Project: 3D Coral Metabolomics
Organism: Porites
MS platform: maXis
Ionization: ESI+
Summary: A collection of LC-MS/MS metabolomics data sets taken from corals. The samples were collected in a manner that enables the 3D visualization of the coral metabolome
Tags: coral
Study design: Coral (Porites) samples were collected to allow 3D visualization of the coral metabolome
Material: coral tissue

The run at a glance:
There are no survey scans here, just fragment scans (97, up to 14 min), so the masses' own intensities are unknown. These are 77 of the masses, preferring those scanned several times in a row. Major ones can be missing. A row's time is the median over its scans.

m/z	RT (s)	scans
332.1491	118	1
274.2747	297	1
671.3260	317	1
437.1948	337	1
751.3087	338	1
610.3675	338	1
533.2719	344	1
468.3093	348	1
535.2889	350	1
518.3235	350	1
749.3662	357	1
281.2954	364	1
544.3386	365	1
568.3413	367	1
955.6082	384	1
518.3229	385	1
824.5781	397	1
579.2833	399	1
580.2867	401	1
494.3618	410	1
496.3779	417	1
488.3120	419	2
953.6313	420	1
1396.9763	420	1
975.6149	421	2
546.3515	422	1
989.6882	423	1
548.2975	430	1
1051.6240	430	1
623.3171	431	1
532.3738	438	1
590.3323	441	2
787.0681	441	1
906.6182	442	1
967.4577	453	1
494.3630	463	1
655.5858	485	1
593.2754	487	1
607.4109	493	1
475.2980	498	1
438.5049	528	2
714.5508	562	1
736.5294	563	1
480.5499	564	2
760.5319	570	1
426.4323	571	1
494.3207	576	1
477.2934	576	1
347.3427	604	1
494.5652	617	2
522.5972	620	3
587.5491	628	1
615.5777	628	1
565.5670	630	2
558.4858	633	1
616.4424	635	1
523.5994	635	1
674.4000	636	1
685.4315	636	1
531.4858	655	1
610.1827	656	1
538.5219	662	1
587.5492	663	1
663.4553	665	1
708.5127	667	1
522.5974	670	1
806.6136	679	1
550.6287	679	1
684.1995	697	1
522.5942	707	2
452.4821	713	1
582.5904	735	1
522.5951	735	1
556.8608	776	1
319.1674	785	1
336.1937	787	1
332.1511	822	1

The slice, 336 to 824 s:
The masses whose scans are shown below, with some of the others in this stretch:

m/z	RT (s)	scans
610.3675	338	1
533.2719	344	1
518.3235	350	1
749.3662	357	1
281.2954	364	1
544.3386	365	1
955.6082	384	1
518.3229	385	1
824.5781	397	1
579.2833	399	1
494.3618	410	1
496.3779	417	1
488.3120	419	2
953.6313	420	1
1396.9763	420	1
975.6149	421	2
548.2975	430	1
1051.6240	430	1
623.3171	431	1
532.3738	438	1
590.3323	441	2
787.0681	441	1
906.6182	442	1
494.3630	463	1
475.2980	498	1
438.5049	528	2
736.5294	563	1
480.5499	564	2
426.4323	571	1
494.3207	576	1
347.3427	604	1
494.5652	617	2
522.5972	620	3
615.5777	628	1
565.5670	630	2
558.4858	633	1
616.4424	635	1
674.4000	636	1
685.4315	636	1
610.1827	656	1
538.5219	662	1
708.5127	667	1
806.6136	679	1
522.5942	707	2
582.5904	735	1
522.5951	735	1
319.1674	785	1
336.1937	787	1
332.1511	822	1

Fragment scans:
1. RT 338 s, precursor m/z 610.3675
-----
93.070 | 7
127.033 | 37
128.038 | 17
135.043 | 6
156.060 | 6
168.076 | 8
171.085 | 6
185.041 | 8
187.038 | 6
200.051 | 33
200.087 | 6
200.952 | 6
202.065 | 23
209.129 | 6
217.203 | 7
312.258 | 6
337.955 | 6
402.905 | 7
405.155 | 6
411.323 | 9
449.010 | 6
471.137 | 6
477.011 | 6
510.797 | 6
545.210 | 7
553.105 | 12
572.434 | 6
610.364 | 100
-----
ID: Low-mass fragments fit 93.070 C7H9+.

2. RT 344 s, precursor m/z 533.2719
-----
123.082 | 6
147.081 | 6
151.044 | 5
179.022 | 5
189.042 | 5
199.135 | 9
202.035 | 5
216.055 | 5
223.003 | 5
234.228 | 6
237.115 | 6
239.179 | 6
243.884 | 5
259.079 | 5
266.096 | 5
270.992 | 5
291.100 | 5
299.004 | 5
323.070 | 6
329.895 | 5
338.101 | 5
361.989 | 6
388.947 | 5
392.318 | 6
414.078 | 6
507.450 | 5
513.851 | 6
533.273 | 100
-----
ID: Best ion formula, uncertain: C27H42NaO9+. This scan alone may not settle the call.

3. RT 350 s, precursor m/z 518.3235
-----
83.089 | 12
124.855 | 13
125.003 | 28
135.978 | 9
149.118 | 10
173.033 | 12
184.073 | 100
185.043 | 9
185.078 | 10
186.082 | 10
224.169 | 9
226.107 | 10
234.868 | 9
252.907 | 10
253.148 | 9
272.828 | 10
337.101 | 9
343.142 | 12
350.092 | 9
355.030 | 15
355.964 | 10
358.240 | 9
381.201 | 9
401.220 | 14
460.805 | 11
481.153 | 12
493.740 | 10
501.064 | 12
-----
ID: Best ion formula, uncertain: C26H49NO7P+. Class: Glycerophospholipids.

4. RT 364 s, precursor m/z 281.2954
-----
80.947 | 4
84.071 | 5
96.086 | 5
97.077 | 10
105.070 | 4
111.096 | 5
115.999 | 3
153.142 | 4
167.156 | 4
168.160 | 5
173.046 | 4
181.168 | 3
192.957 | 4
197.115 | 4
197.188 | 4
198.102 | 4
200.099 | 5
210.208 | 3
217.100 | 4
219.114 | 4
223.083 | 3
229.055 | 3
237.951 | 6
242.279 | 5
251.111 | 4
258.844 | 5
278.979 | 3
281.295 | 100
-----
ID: Low-mass fragments fit 97.077 C5H9N2+.

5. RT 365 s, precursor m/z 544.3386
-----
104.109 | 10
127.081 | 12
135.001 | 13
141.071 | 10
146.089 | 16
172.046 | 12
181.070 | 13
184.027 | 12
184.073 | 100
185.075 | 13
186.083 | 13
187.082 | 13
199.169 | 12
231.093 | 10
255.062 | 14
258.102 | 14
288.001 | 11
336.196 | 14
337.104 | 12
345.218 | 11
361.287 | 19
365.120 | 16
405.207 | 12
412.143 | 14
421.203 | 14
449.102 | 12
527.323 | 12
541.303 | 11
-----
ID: Likely formula C28H50NO7P ([M+H]+, ion C28H51NO7P+). Class: Glycerophospholipids.

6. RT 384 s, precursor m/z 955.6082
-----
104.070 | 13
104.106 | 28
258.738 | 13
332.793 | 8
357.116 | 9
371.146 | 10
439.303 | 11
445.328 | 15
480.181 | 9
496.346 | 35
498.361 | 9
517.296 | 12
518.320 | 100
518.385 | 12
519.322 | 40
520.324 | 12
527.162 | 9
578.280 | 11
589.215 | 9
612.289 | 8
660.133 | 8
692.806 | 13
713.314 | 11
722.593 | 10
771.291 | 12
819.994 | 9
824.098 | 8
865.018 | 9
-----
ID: Low-mass fragments fit 104.106 C5H14NO+, 104.070 C4H10NO2+. Often a marker: 104.106 (choline); isomers are possible.

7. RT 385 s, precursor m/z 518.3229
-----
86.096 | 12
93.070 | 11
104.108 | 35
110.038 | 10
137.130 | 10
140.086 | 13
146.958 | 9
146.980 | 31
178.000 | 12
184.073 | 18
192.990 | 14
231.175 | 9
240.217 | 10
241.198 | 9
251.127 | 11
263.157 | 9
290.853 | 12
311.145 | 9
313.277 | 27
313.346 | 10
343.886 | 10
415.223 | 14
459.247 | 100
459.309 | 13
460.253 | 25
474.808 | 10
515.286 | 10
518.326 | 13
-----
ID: Tentatively the lipid LPC 16:0 (C24H50NO7P, [M+Na]+).

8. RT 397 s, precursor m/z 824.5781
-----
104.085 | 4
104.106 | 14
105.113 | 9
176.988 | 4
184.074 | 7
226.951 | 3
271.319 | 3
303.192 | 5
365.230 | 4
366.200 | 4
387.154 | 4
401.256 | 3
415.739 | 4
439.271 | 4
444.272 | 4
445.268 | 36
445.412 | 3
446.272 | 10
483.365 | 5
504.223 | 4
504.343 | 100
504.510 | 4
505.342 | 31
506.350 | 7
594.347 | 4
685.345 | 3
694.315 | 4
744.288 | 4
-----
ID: Best ion formula, uncertain: C46H83NO9P+.

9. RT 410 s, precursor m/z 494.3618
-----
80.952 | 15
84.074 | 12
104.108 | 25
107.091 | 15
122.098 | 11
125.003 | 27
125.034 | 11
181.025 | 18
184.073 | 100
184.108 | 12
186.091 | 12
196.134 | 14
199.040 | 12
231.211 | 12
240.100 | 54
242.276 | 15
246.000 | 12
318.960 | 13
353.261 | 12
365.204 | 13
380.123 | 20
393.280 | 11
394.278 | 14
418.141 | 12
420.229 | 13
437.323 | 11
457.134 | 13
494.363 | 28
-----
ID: Likely the lipid LPC O-17:1 (C25H52NO6P, [M+H]+).

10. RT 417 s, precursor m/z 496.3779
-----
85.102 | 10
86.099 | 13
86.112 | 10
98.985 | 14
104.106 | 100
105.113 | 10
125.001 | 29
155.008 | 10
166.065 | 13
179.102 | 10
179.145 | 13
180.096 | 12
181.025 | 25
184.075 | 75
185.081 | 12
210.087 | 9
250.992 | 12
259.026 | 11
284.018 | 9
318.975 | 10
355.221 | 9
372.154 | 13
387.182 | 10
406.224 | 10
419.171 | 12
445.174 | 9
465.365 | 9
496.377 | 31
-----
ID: Tentatively the lipid LPC O-17:0 (C25H54NO6P, [M+H]+).

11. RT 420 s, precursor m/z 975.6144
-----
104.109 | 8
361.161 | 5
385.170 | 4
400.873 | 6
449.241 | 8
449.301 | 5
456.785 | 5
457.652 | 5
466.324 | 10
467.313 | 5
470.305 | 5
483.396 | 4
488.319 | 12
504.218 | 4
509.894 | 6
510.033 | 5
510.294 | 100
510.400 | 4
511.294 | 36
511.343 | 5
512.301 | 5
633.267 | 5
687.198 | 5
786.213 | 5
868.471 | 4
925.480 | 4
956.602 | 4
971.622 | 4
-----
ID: [M+NH4]+ of C53H83NO14; best candidate, uncertain: 001, RAD, COC1CC2CCC(C)C(O)(O2)C(=O)C(=O)N2CCCCC2C(=O)OC(C(C)CC2CCC(OCCO)C(OC)C2)CC(=O)C(C)C=C(C)C(O)C(OC)C(=O)C(C)CC(C)C=CC=CC=C1C.
Structure candidates for C53H83NO14 [M+NH4]+, most likely first: 56% 001, RAD, COC1CC2CCC(C)C(O)(O2)C(=O)C(=O)N2CCCCC2C(=O)OC(C(C)CC2CCC(OCCO)C(OC)C2)CC(=O)C(C)C=C(C)C(O)C(OC)C(=O)C(C)CC(C)C=CC=CC=C1C; 44% something else

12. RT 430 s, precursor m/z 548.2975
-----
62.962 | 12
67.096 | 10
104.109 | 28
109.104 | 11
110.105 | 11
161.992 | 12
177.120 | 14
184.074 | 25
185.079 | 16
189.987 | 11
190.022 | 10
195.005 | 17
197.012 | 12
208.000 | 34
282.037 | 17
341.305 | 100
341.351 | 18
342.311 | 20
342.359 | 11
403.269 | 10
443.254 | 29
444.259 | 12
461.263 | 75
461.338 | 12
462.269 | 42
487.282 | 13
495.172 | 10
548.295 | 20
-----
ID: Likely the lipid LPS 18:0 (C24H48NO9P, [M+Na]+).

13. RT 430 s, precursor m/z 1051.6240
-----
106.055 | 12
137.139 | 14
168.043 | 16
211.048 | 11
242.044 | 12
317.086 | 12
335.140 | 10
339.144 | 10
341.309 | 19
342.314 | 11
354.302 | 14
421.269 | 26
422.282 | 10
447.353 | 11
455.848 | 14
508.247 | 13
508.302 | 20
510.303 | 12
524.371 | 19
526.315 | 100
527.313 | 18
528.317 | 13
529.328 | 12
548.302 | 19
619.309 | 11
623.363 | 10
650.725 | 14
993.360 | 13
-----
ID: Comes out with scan 12, and together they fit one molecule, C24H48NO9P, as [M+Na]+ there and [2M+H]+ here. So this ion is probably C48H97N2O18P2+.

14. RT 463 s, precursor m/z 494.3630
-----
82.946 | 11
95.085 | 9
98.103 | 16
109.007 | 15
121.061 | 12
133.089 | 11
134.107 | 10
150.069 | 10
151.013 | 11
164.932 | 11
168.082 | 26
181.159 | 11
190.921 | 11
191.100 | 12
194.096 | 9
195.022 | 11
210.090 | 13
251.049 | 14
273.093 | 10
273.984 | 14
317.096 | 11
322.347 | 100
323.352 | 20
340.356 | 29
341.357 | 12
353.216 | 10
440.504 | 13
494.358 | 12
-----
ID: Best ion formula, uncertain: C25H53NO6P+. This scan alone may not settle the call.

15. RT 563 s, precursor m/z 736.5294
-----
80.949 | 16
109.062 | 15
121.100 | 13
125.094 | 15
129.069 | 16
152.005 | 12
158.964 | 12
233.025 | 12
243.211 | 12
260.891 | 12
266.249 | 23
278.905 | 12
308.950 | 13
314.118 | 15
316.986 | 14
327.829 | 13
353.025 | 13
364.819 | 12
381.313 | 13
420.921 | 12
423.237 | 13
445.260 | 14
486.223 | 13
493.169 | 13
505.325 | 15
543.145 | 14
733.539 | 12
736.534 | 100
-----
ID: Best ion formula, uncertain: C40H75NNaO9+. Another ion of the same compound would help confirm this.

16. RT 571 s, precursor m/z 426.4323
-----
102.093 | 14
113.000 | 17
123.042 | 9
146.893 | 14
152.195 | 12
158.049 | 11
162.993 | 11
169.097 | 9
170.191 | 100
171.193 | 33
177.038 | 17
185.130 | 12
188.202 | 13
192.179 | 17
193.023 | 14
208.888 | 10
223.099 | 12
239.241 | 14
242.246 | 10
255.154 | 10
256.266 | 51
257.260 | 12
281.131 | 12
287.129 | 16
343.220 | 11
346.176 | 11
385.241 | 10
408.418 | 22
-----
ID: Low-mass fragments fit 170.191 C11H24N+, 102.093 C5H12NO+.

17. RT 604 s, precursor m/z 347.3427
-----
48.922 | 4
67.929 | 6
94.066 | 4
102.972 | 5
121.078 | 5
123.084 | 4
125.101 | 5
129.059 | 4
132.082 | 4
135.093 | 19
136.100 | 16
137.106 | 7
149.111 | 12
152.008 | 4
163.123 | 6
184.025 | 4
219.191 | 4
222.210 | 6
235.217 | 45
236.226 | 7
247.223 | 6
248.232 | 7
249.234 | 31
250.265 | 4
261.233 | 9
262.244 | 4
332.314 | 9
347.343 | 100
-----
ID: Best ion formula, uncertain: C23H43N2+.

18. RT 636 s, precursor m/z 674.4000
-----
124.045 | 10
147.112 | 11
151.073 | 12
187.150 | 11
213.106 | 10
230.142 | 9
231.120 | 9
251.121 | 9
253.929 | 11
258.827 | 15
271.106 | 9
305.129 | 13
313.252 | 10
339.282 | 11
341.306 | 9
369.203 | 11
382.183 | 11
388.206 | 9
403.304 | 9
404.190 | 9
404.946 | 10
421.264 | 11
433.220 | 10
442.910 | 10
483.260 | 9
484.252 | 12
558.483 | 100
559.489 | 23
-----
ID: Low-mass fragments fit 147.112 C6H15N2O2+.

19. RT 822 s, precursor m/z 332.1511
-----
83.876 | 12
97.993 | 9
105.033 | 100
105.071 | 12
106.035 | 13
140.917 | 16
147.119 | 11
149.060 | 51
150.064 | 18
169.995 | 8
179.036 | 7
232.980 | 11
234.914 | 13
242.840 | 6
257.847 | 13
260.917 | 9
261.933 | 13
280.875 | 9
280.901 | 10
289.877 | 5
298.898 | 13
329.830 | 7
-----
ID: [M+NH4]+ of C18H18O5, probably Diethylene glycol dibenzoate, O=C(OCCOCCOC(=O)c1ccccc1)c1ccccc1. Class: Benzene and substituted derivatives. This scan alone may not settle the call.
Structure candidates for C18H18O5 [M+NH4]+, most likely first: 89% Diethylene glycol dibenzoate, O=C(OCCOCCOC(=O)c1ccccc1)c1ccccc1; 11% something else

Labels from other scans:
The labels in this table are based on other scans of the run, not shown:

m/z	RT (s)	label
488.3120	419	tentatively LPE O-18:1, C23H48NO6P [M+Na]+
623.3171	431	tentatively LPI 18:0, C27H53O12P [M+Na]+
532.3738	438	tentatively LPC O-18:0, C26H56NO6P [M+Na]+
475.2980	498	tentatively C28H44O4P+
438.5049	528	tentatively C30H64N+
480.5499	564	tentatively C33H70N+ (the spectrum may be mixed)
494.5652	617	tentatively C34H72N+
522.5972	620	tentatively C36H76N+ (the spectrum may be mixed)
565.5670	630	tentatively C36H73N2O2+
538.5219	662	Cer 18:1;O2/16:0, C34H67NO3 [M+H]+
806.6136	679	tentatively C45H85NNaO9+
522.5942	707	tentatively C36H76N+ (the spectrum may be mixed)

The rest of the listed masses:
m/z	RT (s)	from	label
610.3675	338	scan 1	unassigned
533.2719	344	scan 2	tentatively C27H42NaO9+
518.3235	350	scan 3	tentatively C26H49NO7P+
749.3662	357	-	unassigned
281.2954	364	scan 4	unassigned
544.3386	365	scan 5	probably C28H50NO7P [M+H]+
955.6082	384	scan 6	unassigned
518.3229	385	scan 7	tentatively LPC 16:0, C24H50NO7P [M+Na]+
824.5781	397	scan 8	tentatively C46H83NO9P+
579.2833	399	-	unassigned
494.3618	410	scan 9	likely LPC O-17:1, C25H52NO6P [M+H]+
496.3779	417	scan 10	tentatively LPC O-17:0, C25H54NO6P [M+H]+
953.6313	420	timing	probably [2M+Na]+ of the molecule that gives 488.3120 (tentatively LPE O-18:1)
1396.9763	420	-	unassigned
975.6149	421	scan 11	tentatively 001, RAD, C53H83NO14 [M+NH4]+
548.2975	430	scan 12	likely LPS 18:0, C24H48NO9P [M+Na]+
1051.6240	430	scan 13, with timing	probably [2M+H]+ of the molecule that gives 548.2975 (likely LPS 18:0)
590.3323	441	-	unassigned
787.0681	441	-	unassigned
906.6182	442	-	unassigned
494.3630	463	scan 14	tentatively C25H53NO6P+
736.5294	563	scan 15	tentatively C40H75NNaO9+
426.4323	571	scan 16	unassigned
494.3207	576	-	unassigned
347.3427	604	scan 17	tentatively C23H43N2+
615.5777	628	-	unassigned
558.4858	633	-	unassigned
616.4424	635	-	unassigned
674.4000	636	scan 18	unassigned
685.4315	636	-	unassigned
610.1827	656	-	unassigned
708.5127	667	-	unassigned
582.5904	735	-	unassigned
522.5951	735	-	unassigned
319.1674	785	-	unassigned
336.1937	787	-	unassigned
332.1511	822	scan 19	likely Diethylene glycol dibenzoate, C18H18O5 [M+NH4]+, usually a lab contaminant

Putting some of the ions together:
- At 419 s, 2 masses probably come from one molecule, tentatively LPE O-18:1 (C23H48NO6P): 488.3120 [M+Na]+ and 953.6313 [2M+Na]+.
- At 430 s, 2 masses probably come from one molecule, likely LPS 18:0 (C24H48NO9P): 548.2975 [M+Na]+ and 1051.6240 [2M+H]+.